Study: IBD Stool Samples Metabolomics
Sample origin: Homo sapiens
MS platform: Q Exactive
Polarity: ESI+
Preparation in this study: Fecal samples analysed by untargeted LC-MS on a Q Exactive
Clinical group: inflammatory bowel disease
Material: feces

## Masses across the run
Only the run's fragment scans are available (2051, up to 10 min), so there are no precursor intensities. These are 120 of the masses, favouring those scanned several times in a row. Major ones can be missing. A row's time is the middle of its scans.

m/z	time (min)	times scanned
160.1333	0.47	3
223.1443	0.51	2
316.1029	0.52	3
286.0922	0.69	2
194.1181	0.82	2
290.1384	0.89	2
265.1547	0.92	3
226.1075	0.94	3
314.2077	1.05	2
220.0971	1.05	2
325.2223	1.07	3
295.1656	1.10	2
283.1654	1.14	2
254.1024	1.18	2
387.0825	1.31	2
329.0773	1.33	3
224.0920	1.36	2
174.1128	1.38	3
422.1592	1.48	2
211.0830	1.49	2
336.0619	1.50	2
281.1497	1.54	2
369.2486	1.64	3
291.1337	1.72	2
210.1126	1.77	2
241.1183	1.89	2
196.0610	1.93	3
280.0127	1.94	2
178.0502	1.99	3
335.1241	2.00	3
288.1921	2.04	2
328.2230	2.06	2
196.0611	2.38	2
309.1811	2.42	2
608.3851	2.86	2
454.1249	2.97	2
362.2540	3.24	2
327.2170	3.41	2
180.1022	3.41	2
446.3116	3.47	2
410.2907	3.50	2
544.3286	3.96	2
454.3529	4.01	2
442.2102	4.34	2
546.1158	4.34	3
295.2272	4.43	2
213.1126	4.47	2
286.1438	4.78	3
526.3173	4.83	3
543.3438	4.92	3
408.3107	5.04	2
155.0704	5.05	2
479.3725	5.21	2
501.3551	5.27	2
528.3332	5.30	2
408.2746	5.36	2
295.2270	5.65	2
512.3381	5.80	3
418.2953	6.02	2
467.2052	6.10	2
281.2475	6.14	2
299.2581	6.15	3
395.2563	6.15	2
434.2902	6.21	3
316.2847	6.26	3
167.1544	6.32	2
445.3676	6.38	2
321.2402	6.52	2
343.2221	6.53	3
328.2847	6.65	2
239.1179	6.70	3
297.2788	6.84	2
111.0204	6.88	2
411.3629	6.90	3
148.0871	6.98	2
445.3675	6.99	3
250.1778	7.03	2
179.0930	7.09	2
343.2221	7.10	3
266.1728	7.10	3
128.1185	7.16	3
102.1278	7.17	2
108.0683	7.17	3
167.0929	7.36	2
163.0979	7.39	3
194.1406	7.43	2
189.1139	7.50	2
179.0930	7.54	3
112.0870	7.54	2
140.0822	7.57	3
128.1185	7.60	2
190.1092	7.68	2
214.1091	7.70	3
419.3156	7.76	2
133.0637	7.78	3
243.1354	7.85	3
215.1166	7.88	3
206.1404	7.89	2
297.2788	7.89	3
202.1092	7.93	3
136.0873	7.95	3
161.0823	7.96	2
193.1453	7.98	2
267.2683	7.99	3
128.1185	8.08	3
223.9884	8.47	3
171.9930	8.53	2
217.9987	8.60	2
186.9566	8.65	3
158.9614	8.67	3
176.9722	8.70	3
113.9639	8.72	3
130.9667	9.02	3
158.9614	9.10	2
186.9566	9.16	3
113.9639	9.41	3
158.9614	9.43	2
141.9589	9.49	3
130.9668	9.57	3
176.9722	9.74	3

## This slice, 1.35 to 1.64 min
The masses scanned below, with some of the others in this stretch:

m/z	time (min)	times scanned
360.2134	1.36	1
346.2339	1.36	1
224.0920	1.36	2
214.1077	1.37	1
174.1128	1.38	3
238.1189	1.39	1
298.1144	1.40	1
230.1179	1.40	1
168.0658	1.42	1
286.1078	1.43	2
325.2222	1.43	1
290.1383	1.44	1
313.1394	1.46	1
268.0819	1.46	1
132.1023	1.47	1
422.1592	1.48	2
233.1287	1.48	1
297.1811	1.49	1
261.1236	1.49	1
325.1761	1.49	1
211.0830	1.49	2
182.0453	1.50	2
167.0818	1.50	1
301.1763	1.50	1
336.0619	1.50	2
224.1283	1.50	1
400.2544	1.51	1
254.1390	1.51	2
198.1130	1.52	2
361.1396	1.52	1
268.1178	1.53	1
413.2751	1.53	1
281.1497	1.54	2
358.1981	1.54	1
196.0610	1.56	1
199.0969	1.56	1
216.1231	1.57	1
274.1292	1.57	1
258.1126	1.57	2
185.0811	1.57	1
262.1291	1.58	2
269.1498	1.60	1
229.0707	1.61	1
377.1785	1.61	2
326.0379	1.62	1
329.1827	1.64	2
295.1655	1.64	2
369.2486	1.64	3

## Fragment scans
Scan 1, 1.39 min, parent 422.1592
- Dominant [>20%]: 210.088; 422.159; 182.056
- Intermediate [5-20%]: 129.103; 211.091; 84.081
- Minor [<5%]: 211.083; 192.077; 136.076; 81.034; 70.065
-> Ion C19H25ClN5O4+, likely [M+H]+ of C19H24ClN5O4; structure open. Likely class: Diazinanes.
Possible structures for C19H24ClN5O4 [M+H]+ (probability):
O=c1n(CCCN2CCN(c3ccc(O)c(Cl)c3)CC2)nc2n1C=CC(O)C2O, p=0.50
none of these, p=0.50
Fragment ions:
m/z 84.081 C5H10N+
m/z 129.103 C6H13N2O+
m/z 182.056 C7H8N3O3+
m/z 192.077 C9H10N3O2+
m/z 210.088 C9H12N3O3+
m/z 211.083 C8H11N4O3+
m/z 422.159 C19H25ClN5O4+ (precursor)

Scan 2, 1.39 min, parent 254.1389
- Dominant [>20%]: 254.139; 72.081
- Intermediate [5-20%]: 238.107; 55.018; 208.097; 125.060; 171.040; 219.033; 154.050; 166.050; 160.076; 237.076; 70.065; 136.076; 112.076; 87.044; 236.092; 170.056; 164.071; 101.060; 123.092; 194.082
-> Ion C13H20NO4+, likely [M+H]+ of C13H19NO4; structure open.
Fragment ions:
m/z 55.018 C3H3O+
m/z 70.065 C4H8N+
m/z 72.081 C4H10N+
m/z 87.044 C4H7O2+
m/z 101.060 C5H9O2+
m/z 112.076 C6H10NO+
m/z 125.060 C7H9O2+
m/z 136.076 C8H10NO+
m/z 154.050 C7H8NO3+
m/z 160.076 C10H10NO+
m/z 164.071 C9H10NO2+ loss of C4H10O2
m/z 166.050 C8H8NO3+ loss of C5H12O
m/z 194.082 C10H12NO3+ loss of C3H8O
m/z 208.097 C11H14NO3+ loss of C2H6O
m/z 238.107 C12H16NO4+ loss of CH4
m/z 254.139 C13H20NO4+ (precursor)

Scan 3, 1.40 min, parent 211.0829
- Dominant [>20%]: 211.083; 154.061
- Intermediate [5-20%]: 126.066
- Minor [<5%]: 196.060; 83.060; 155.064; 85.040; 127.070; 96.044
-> [M+H]+ of C8H10N4O3, probably 1,3,7-trimethyluric acid, Cn1c(=O)c2c(nc(O)n2C)n(C)c1=O. Likely class: Imidazopyrimidines.
Possible structures for C8H10N4O3 [M+H]+ (probability):
1,3,7-trimethyluric acid, Cn1c(=O)c2c(nc(O)n2C)n(C)c1=O, p=0.84
1,7,9-trimethyl-3H-purine-2,6,8-trione, Cn1c(=O)[nH]c2c(c1=O)n(C)c(=O)n2C, p=0.04
none of these, p=0.12
Fragment ions:
m/z 83.060 C4H7N2+
m/z 126.066 C5H8N3O+ loss of C3H3NO2
m/z 154.061 C6H8N3O2+ loss of C2H3NO
m/z 196.060 C7H8N4O3+•
m/z 211.083 C8H11N4O3+ (precursor)

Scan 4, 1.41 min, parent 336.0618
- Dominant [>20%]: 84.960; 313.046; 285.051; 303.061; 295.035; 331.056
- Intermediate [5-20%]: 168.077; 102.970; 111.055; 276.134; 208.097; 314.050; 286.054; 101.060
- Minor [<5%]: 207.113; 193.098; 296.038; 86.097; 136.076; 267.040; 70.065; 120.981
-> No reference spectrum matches. No confident formula. Low-mass fragments fit 168.077 C7H10N3O2+, 111.055 C5H7N2O+, 101.060 C5H9O2+.

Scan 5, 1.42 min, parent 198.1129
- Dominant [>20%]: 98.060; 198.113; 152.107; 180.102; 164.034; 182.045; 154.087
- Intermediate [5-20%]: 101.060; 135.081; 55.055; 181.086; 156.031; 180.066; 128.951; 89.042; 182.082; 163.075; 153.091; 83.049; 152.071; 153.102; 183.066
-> The ion is C10H16NO3+.
Fragment ions:
m/z 55.055 C4H7+
m/z 83.049 C5H7O+
m/z 98.060 C5H8NO+
m/z 101.060 C5H9O2+ loss of C5H7NO
m/z 135.081 C9H11O+ loss of CH5NO2
m/z 152.071 C8H10NO2+ loss of C2H6O
m/z 152.107 C9H14NO+ loss of CH2O2
m/z 153.091 C9H13O2+ loss of CH3NO
m/z 154.087 C8H12NO2+ loss of C2H4O
m/z 163.075 C10H11O2+ loss of H2O + NH3
m/z 180.102 C10H14NO2+ loss of H2O
m/z 181.086 C10H13O3+ loss of NH3
m/z 182.082 C9H12NO3+ loss of CH4
m/z 198.113 C10H16NO3+ (precursor)

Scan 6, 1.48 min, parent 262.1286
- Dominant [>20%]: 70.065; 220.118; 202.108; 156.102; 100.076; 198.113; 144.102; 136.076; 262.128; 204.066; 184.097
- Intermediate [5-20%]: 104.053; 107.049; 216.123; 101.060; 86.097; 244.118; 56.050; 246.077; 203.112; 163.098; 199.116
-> Ion C11H20NO6+, likely [M+H]+ of C11H19NO6; structure open. Likely class: Carboxylic acids and derivatives.
Fragment ions:
m/z 56.050 C3H6N+
m/z 70.065 C4H8N+
m/z 86.097 C5H12N+
m/z 100.076 C5H10NO+
m/z 101.060 C5H9O2+
m/z 107.049 C7H7O+
m/z 136.076 C8H10NO+
m/z 144.102 C7H14NO2+
m/z 156.102 C8H14NO2+
m/z 184.097 C9H14NO3+ loss of C2H6O3
m/z 198.113 C10H16NO3+ loss of CH2O2 + H2O
m/z 202.108 C9H16NO4+ loss of C2H4O2
m/z 216.123 C10H18NO4+ loss of CH2O2
m/z 220.118 C9H18NO5+ loss of C2H2O
m/z 244.118 C11H18NO5+ loss of H2O
m/z 262.128 C11H20NO6+ (precursor)

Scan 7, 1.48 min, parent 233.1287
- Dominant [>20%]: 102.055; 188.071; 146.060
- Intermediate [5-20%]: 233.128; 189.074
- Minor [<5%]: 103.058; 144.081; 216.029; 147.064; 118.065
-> [M+H]+ of C13H16N2O2, probably 2-(dimethylamino)-3-(1H-indol-3-yl)propanoic acid, CN(C)C(Cc1c[nH]c2ccccc12)C(=O)O. Likely class: Indoles and derivatives.
Possible structures for C13H16N2O2 [M+H]+ (probability):
2-(dimethylamino)-3-(1H-indol-3-yl)propanoic acid, CN(C)C(Cc1c[nH]c2ccccc12)C(=O)O, p=0.71
none of these, p=0.29
Fragment ions:
m/z 102.055 C4H8NO2+
m/z 144.081 C10H10N+ loss of C3H7NO2
m/z 146.060 C9H8NO+ loss of C4H9NO
m/z 188.071 C11H10NO2+ loss of C2H7N
m/z 233.128 C13H17N2O2+ (precursor)

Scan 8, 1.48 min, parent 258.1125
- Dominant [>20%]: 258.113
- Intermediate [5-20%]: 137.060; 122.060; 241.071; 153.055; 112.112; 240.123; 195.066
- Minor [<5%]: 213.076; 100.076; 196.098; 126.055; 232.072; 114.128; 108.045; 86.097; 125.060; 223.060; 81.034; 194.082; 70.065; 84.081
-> Ion formula probably C15H16NO3+.
Fragment ions:
m/z 70.065 C4H8N+
m/z 81.034 C5H5O+
m/z 84.081 C5H10N+
m/z 100.076 C5H10NO+
m/z 108.045 C6H6NO+
m/z 122.060 C7H8NO+
m/z 125.060 C7H9O2+
m/z 126.055 C6H8NO2+
m/z 137.060 C8H9O2+
m/z 153.055 C8H9O3+
m/z 194.082 C10H12NO3+ loss of C5H4
m/z 258.113 C15H16NO3+ (precursor)

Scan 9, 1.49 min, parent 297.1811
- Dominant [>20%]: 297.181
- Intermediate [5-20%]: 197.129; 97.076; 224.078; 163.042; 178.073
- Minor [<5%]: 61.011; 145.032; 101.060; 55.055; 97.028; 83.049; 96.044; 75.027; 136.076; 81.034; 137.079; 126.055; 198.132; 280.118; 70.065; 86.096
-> Ion formula probably C15H25N2O4+.
Fragment ions:
m/z 55.055 C4H7+
m/z 70.065 C4H8N+
m/z 81.034 C5H5O+
m/z 83.049 C5H7O+
m/z 86.096 C5H12N+
m/z 96.044 C5H6NO+
m/z 97.028 C5H5O2+
m/z 97.076 C5H9N2+
m/z 101.060 C5H9O2+
m/z 126.055 C6H8NO2+
m/z 136.076 C8H10NO+
m/z 197.129 C10H17N2O2+
m/z 297.181 C15H25N2O4+ (precursor)

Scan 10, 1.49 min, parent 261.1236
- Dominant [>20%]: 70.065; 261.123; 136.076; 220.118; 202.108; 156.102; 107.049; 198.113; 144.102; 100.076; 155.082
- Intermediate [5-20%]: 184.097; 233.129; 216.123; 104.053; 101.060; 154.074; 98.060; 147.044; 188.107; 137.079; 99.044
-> Tentatively cyclo(tyrosyl-prolyl), O=C1NC(Cc2ccc(O)cc2)C(=O)N2CCCC12 or a related isomer (C14H16N2O3, [M+H]+). Likely class: Carboxylic acids and derivatives.
Fragment ions:
m/z 70.065 C4H8N+
m/z 98.060 C5H8NO+
m/z 99.044 C5H7O2+
m/z 100.076 C5H10NO+
m/z 101.060 C5H9O2+
m/z 107.049 C7H7O+
m/z 136.076 C8H10NO+
m/z 147.044 C9H7O2+
m/z 155.082 C7H11N2O2+
m/z 156.102 C8H14NO2+
m/z 184.097 C9H14NO3+ loss of C5H3N
m/z 188.107 C12H14NO+ loss of C2H3NO2
m/z 233.129 C13H17N2O2+ loss of CO
m/z 261.123 C14H17N2O3+ (precursor)

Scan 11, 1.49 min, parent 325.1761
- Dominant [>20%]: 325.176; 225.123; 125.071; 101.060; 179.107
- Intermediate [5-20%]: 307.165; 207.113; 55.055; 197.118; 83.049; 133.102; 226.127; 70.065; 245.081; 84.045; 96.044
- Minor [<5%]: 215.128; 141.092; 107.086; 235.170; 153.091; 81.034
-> Ion formula probably C16H25N2O5+.
Possible structures for C16H24N2O5 [M+H]+ (probability):
CC(C)(C)OC(=O)NC(CO)CNC(=O)OCc1ccccc1, p=0.20
Z-DAP(BOC)-OL, CC(C)(C)OC(=O)NCC(CO)NC(=O)OCc1ccccc1, p=0.08
none of these, p=0.72
Fragment ions:
m/z 55.055 C4H7+
m/z 70.065 C4H8N+
m/z 81.034 C5H5O+
m/z 83.049 C5H7O+
m/z 84.045 C4H6NO+
m/z 96.044 C5H6NO+
m/z 101.060 C5H9O2+
m/z 107.086 C8H11+
m/z 125.071 C6H9N2O+
m/z 133.102 C10H13+
m/z 141.092 C8H13O2+
m/z 153.091 C9H13O2+
m/z 179.107 C11H15O2+
m/z 197.118 C11H17O3+
m/z 207.113 C11H15N2O2+
m/z 215.128 C11H19O4+
m/z 225.123 C11H17N2O3+
m/z 235.170 C15H23O2+ loss of CH2N2O3
m/z 307.165 C16H23N2O4+ loss of H2O
m/z 325.176 C16H25N2O5+ (precursor)

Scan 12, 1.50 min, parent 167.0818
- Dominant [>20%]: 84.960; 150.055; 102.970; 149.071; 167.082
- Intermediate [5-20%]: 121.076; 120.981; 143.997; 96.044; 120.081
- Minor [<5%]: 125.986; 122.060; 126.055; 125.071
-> Ion C8H11N2O2+, likely [M+H]+ of C8H10N2O2; structure open. Much of the strong signal is not assigned to this ion.

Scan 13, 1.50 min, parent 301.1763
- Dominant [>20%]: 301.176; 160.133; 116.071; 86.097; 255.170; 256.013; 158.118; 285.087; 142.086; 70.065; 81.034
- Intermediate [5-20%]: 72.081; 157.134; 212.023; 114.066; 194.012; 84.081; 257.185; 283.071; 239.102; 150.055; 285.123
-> Ion formula probably C14H25N2O5+. Likely class: Carboxylic acids and derivatives.
Fragment ions:
m/z 70.065 C4H8N+
m/z 72.081 C4H10N+
m/z 81.034 C5H5O+
m/z 84.081 C5H10N+
m/z 86.097 C5H12N+
m/z 116.071 C5H10NO2+
m/z 142.086 C7H12NO2+
m/z 150.055 C8H8NO2+
m/z 157.134 C8H17N2O+
m/z 158.118 C8H16NO2+
m/z 160.133 C8H18NO2+
m/z 239.102 C11H15N2O4+
m/z 255.170 C13H23N2O3+ loss of CH2O2
m/z 301.176 C14H25N2O5+ (precursor)

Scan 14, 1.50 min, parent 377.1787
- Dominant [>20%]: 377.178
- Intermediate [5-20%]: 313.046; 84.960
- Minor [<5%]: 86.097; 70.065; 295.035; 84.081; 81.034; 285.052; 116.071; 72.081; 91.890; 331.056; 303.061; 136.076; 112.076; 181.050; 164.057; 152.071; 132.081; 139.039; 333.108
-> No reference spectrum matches. No confident formula. Low-mass fragments fit 164.057 C6H6N5O+, 152.071 C8H10NO2+, 139.039 C7H7O3+, 136.076 C8H10NO+, 132.081 C9H10N+, 116.071 C5H10NO2+, 112.076 C6H10NO+, 86.097 C5H12N+, 84.081 C5H10N+, 81.034 C5H5O+, 72.081 C4H10N+, 70.065 C4H8N+. Often a marker: 136.076 (tyrosine immonium), 86.097 (leucine or isoleucine immonium), 84.081 (lysine or pipecolate immonium); isomers are possible.

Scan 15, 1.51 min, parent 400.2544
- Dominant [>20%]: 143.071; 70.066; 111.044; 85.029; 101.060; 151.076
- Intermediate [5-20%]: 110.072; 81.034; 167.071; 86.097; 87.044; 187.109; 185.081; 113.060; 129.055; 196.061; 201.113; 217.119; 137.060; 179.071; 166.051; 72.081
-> Ion formula probably C17H38NO9+.
Fragment ions:
m/z 81.034 C5H5O+
m/z 85.029 C4H5O2+
m/z 87.044 C4H7O2+
m/z 101.060 C5H9O2+
m/z 111.044 C6H7O2+
m/z 113.060 C6H9O2+
m/z 129.055 C6H9O3+
m/z 137.060 C8H9O2+
m/z 143.071 C7H11O3+
m/z 151.076 C9H11O2+
m/z 166.051 C8H8NO3+
m/z 167.071 C9H11O3+
m/z 179.071 C10H11O3+
m/z 185.081 C9H13O4+
m/z 196.061 C9H10NO4+
m/z 201.113 C10H17O4+

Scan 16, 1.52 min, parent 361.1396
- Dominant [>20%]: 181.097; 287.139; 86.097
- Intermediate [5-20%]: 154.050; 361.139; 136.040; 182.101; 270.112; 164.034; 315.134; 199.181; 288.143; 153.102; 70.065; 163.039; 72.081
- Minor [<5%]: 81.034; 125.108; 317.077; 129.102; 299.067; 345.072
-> Ion C18H21N2O6+, likely [M+H]+ of C18H20N2O6; structure open.
Fragment ions:
m/z 70.065 C4H8N+
m/z 72.081 C4H10N+
m/z 81.034 C5H5O+
m/z 86.097 C5H12N+
m/z 125.108 C7H13N2+
m/z 129.102 C6H13N2O+
m/z 136.040 C7H6NO2+
m/z 153.102 C8H13N2O+
m/z 154.050 C7H8NO3+
m/z 163.039 C9H7O3+
m/z 164.034 C8H6NO3+
m/z 181.097 C9H13N2O2+
m/z 270.112 C16H16NO3+ loss of C2H5NO3
m/z 287.139 C16H19N2O3+ loss of C2H2O3
m/z 299.067 C15H11N2O5+
m/z 315.134 C17H19N2O4+ loss of CH2O2
m/z 317.077 C15H13N2O6+ loss of C3H8
m/z 361.139 C18H21N2O6+ (precursor)

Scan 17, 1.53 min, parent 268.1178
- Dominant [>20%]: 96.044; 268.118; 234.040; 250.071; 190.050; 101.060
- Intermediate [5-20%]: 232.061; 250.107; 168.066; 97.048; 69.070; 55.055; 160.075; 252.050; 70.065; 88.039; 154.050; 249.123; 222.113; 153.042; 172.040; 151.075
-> Ion formula probably C13H18NO5+.
Fragment ions:
m/z 55.055 C4H7+
m/z 69.070 C5H9+
m/z 70.065 C4H8N+
m/z 88.039 C3H6NO2+
m/z 96.044 C5H6NO+
m/z 101.060 C5H9O2+
m/z 151.075 C9H11O2+
m/z 153.042 C7H7NO3+•
m/z 154.050 C7H8NO3+
m/z 160.075 C10H10NO+
m/z 168.066 C8H10NO3+
m/z 172.040 C10H6NO2+
m/z 190.050 C10H8NO3+
m/z 222.113 C12H16NO3+ loss of CH2O2
m/z 250.107 C13H16NO4+ loss of H2O
m/z 268.118 C13H18NO5+ (precursor)

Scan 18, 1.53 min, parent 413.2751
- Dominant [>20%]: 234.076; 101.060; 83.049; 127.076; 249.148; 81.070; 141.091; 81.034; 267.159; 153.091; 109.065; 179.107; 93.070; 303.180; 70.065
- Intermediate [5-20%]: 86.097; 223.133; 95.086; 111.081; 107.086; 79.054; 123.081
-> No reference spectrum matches. No confident formula. Low-mass fragments fit 153.091 C9H13O2+, 141.091 C8H13O2+, 127.076 C7H11O2+, 123.081 C8H11O+, 111.081 C7H11O+, 109.065 C7H9O+, 107.086 C8H11+, 101.060 C5H9O2+, 95.086 C7H11+, 93.070 C7H9+, 86.097 C5H12N+, 83.049 C5H7O+, 81.070 C6H9+, 81.034 C5H5O+, 79.054 C6H7+, 70.065 C4H8N+. Often a marker: 86.097 (leucine or isoleucine immonium), 70.065 (proline immonium); isomers are possible.

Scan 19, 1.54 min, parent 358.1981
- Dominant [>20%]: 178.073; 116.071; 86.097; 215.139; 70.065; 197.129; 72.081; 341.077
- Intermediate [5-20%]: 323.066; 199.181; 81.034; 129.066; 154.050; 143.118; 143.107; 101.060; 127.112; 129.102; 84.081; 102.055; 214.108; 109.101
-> Ion C16H28N3O6+, likely [M+H]+ of C16H27N3O6; structure open. Likely class: Carboxylic acids and derivatives.
Possible structures for C16H27N3O6 [M+H]+ (probability):
Glu-Ile-Pro, CCC(C)C(NC(=O)C(N)CCC(=O)O)C(=O)N1CCCC1C(=O)O, p=0.23
Glu-Leu-Pro, CC(C)CC(NC(=O)C(N)CCC(=O)O)C(=O)N1CCCC1C(=O)O, p=0.11
none of these, p=0.66
Fragment ions:
m/z 70.065 C4H8N+
m/z 72.081 C4H10N+
m/z 81.034 C5H5O+
m/z 84.081 C5H10N+
m/z 86.097 C5H12N+
m/z 101.060 C5H9O2+
m/z 102.055 C4H8NO2+
m/z 109.101 C8H13+
m/z 116.071 C5H10NO2+
m/z 127.112 C8H15O+
m/z 129.066 C5H9N2O2+
m/z 129.102 C6H13N2O+
m/z 143.107 C8H15O2+
m/z 143.118 C7H15N2O+
m/z 154.050 C7H8NO3+
m/z 197.129 C10H17N2O2+
m/z 199.181 C11H23N2O+
m/z 214.108 C10H16NO4+
m/z 215.139 C10H19N2O3+

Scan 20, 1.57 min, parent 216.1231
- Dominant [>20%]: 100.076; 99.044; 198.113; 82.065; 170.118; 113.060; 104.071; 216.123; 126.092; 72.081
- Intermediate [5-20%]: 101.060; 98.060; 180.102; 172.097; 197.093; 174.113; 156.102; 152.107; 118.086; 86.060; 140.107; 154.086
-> Tentatively 3-methyl-2-(4-oxopentanoylamino)butanoic acid, CC(=O)CCC(=O)NC(C(=O)O)C(C)C (C10H17NO4, [M+H]+).
Possible structures for C10H17NO4 [M+H]+ (probability):
3-methyl-2-(4-oxopentanoylamino)butanoic acid, CC(=O)CCC(=O)NC(C(=O)O)C(C)C, p=0.62
none of these, p=0.38
Fragment ions:
m/z 72.081 C4H10N+
m/z 82.065 C5H8N+
m/z 86.060 C4H8NO+
m/z 98.060 C5H8NO+
m/z 99.044 C5H7O2+
m/z 100.076 C5H10NO+
m/z 101.060 C5H9O2+
m/z 104.071 C4H10NO2+
m/z 113.060 C6H9O2+
m/z 118.086 C5H12NO2+ loss of C5H6O2
m/z 126.092 C7H12NO+ loss of C3H6O3
m/z 140.107 C8H14NO+ loss of C2H4O3
m/z 152.107 C9H14NO+ loss of CH2O2 + H2O
m/z 154.086 C8H12NO2+ loss of C2H6O2
m/z 156.102 C8H14NO2+ loss of C2H4O2
m/z 170.118 C9H16NO2+ loss of CH2O2
m/z 172.097 C8H14NO3+ loss of C2H4O
m/z 174.113 C8H16NO3+ loss of C2H2O
m/z 180.102 C10H14NO2+ loss of 2 H2O
m/z 198.113 C10H16NO3+ loss of H2O
m/z 216.123 C10H18NO4+ (precursor)

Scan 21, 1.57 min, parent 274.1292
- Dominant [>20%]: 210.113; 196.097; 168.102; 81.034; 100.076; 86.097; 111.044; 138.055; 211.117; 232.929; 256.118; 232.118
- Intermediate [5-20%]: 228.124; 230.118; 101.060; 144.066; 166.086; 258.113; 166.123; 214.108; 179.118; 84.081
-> Ion formula probably C12H20NO6+.
Fragment ions:
m/z 81.034 C5H5O+
m/z 84.081 C5H10N+
m/z 86.097 C5H12N+
m/z 100.076 C5H10NO+
m/z 101.060 C5H9O2+
m/z 111.044 C6H7O2+
m/z 138.055 C7H8NO2+
m/z 144.066 C6H10NO3+
m/z 166.086 C9H12NO2+
m/z 166.123 C10H16NO+
m/z 168.102 C9H14NO2+
m/z 196.097 C10H14NO3+ loss of C2H6O3
m/z 210.113 C11H16NO3+ loss of CH2O2 + H2O
m/z 214.108 C10H16NO4+ loss of C2H4O2
m/z 228.124 C11H18NO4+ loss of CH2O2
m/z 232.118 C10H18NO5+ loss of C2H2O
m/z 256.118 C12H18NO5+ loss of H2O

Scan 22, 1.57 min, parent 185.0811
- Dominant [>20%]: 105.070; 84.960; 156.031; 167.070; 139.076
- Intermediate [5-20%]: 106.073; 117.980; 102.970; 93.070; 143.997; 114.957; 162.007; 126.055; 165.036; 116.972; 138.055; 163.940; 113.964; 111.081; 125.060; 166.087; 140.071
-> The ion is C9H13O4+.

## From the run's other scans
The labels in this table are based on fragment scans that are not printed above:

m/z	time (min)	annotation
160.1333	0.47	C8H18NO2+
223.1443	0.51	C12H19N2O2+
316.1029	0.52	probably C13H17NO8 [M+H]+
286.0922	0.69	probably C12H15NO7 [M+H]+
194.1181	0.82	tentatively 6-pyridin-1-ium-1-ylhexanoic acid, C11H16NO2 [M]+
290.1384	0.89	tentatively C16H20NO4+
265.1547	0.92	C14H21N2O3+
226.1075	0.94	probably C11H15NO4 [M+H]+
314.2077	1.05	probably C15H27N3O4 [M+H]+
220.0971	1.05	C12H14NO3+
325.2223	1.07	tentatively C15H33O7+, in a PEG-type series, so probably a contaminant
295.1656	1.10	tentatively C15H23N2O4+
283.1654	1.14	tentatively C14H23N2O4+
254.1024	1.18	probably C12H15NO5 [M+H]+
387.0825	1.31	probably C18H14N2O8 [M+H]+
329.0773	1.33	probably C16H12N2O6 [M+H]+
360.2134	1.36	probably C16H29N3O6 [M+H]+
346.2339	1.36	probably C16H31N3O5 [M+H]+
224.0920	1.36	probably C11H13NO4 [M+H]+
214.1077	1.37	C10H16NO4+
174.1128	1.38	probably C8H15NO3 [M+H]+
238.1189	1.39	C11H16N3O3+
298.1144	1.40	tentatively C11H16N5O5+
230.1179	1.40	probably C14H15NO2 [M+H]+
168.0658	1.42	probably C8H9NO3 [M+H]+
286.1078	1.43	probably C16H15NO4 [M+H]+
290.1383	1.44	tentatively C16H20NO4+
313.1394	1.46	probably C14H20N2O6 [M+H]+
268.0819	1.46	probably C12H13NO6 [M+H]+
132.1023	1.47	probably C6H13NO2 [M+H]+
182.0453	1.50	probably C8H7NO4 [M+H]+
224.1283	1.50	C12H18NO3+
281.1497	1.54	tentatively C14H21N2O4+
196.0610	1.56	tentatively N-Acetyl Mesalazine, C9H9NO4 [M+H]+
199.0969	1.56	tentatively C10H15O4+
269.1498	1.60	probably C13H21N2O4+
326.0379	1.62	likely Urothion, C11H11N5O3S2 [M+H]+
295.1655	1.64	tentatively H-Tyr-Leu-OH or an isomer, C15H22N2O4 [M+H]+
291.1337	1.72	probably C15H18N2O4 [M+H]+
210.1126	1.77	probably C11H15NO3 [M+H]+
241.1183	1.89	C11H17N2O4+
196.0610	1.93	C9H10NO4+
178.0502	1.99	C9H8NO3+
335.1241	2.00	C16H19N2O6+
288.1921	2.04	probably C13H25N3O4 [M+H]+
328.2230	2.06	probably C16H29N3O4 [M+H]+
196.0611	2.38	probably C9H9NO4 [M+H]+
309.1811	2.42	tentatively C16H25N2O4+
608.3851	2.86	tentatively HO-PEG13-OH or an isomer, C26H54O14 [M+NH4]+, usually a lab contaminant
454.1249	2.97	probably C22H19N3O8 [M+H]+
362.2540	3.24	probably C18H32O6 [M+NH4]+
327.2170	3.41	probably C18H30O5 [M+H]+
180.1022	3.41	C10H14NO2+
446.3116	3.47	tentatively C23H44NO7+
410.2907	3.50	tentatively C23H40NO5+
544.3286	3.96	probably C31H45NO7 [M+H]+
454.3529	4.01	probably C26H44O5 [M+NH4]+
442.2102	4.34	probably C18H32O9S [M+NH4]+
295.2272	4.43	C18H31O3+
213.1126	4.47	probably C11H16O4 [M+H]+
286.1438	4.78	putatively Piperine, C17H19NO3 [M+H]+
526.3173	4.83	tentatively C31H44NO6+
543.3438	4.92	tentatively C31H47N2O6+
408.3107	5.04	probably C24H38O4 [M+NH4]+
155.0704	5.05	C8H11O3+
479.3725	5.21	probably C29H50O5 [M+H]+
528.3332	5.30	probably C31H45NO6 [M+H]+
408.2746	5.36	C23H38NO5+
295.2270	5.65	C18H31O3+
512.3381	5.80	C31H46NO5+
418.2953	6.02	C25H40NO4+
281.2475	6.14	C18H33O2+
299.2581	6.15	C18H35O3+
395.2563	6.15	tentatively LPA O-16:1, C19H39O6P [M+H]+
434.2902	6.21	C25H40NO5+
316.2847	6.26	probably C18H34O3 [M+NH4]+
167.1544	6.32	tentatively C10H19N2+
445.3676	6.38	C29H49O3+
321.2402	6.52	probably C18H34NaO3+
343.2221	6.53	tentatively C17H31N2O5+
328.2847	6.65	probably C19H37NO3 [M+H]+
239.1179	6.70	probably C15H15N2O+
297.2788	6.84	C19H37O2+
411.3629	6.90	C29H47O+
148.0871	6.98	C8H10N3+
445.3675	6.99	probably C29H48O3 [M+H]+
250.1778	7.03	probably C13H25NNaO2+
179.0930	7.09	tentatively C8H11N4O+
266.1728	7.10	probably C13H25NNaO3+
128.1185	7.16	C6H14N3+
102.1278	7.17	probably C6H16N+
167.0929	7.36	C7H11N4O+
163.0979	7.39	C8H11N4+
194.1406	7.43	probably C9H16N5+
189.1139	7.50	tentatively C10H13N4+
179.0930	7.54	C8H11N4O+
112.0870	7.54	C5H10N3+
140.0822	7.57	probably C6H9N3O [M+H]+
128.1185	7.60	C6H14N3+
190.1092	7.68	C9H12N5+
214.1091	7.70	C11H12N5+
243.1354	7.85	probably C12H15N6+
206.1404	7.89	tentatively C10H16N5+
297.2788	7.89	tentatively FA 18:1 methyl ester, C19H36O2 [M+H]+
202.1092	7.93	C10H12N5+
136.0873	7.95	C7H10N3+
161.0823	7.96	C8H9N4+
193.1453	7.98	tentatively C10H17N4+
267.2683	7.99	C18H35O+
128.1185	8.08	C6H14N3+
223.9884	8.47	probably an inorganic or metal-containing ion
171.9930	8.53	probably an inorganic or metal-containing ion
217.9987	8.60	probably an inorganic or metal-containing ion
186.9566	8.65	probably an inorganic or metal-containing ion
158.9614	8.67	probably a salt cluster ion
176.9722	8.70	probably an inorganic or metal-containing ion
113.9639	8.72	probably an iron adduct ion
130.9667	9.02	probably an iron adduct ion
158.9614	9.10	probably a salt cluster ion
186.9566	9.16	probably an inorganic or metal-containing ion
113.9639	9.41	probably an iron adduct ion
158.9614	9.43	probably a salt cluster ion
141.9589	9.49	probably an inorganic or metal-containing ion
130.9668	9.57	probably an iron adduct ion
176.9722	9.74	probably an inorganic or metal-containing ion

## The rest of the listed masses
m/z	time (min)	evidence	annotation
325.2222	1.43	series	probably an ethoxylated polymer, in a series with steps of C2H4O
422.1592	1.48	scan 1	probably C19H24ClN5O4 [M+H]+
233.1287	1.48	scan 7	likely 2-(dimethylamino)-3-(1H-indol-3-yl)propanoic acid, C13H16N2O2 [M+H]+
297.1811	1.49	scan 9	tentatively C15H25N2O4+
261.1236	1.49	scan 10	tentatively cyclo(tyrosyl-prolyl) or an isomer, C14H16N2O3 [M+H]+
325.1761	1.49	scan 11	tentatively C16H25N2O5+
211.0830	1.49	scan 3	likely 1,3,7-trimethyluric acid, C8H10N4O3 [M+H]+
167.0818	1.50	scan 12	probably C8H10N2O2 [M+H]+ (the spectrum may be mixed)
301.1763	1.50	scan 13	tentatively C14H25N2O5+
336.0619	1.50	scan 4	no label
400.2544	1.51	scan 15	tentatively C17H38NO9+
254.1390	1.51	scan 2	probably C13H19NO4 [M+H]+
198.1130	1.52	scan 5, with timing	probably [M+H-H2O]+ of the molecule that gives 216.1231 (C10H17NO4)
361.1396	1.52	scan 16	probably C18H20N2O6 [M+H]+
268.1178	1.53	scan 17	tentatively C13H18NO5+
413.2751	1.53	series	probably an ethoxylated polymer, in a series with steps of C2H4O
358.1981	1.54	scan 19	probably C16H27N3O6 [M+H]+
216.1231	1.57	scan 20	tentatively 3-methyl-2-(4-oxopentanoylamino)butanoic acid, C10H17NO4 [M+H]+
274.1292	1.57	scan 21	tentatively C12H20NO6+
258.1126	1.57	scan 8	tentatively C15H16NO3+
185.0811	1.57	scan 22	probably C9H13O4+
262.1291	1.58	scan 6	probably C11H19NO6 [M+H]+
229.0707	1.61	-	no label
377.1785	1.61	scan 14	no label
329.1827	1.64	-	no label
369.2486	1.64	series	probably an ethoxylated polymer, in a series with steps of C2H4O
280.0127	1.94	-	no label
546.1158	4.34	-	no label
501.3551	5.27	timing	probably [M+Na]+ of the molecule that gives 479.3725 (C29H50O5)
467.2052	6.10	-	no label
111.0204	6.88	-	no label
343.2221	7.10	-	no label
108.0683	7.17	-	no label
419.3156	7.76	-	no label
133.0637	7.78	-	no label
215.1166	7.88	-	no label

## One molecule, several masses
- At 1.57 min, 2 masses probably come from one molecule, tentatively 3-methyl-2-(4-oxopentanoylamino)butanoic acid (C10H17NO4): 216.1231 [M+H]+ and 198.1130 [M+H-H2O]+.
- At 5.21 min, 2 masses probably come from one molecule, C29H50O5: 479.3725 [M+H]+ and 501.3551 [M+Na]+.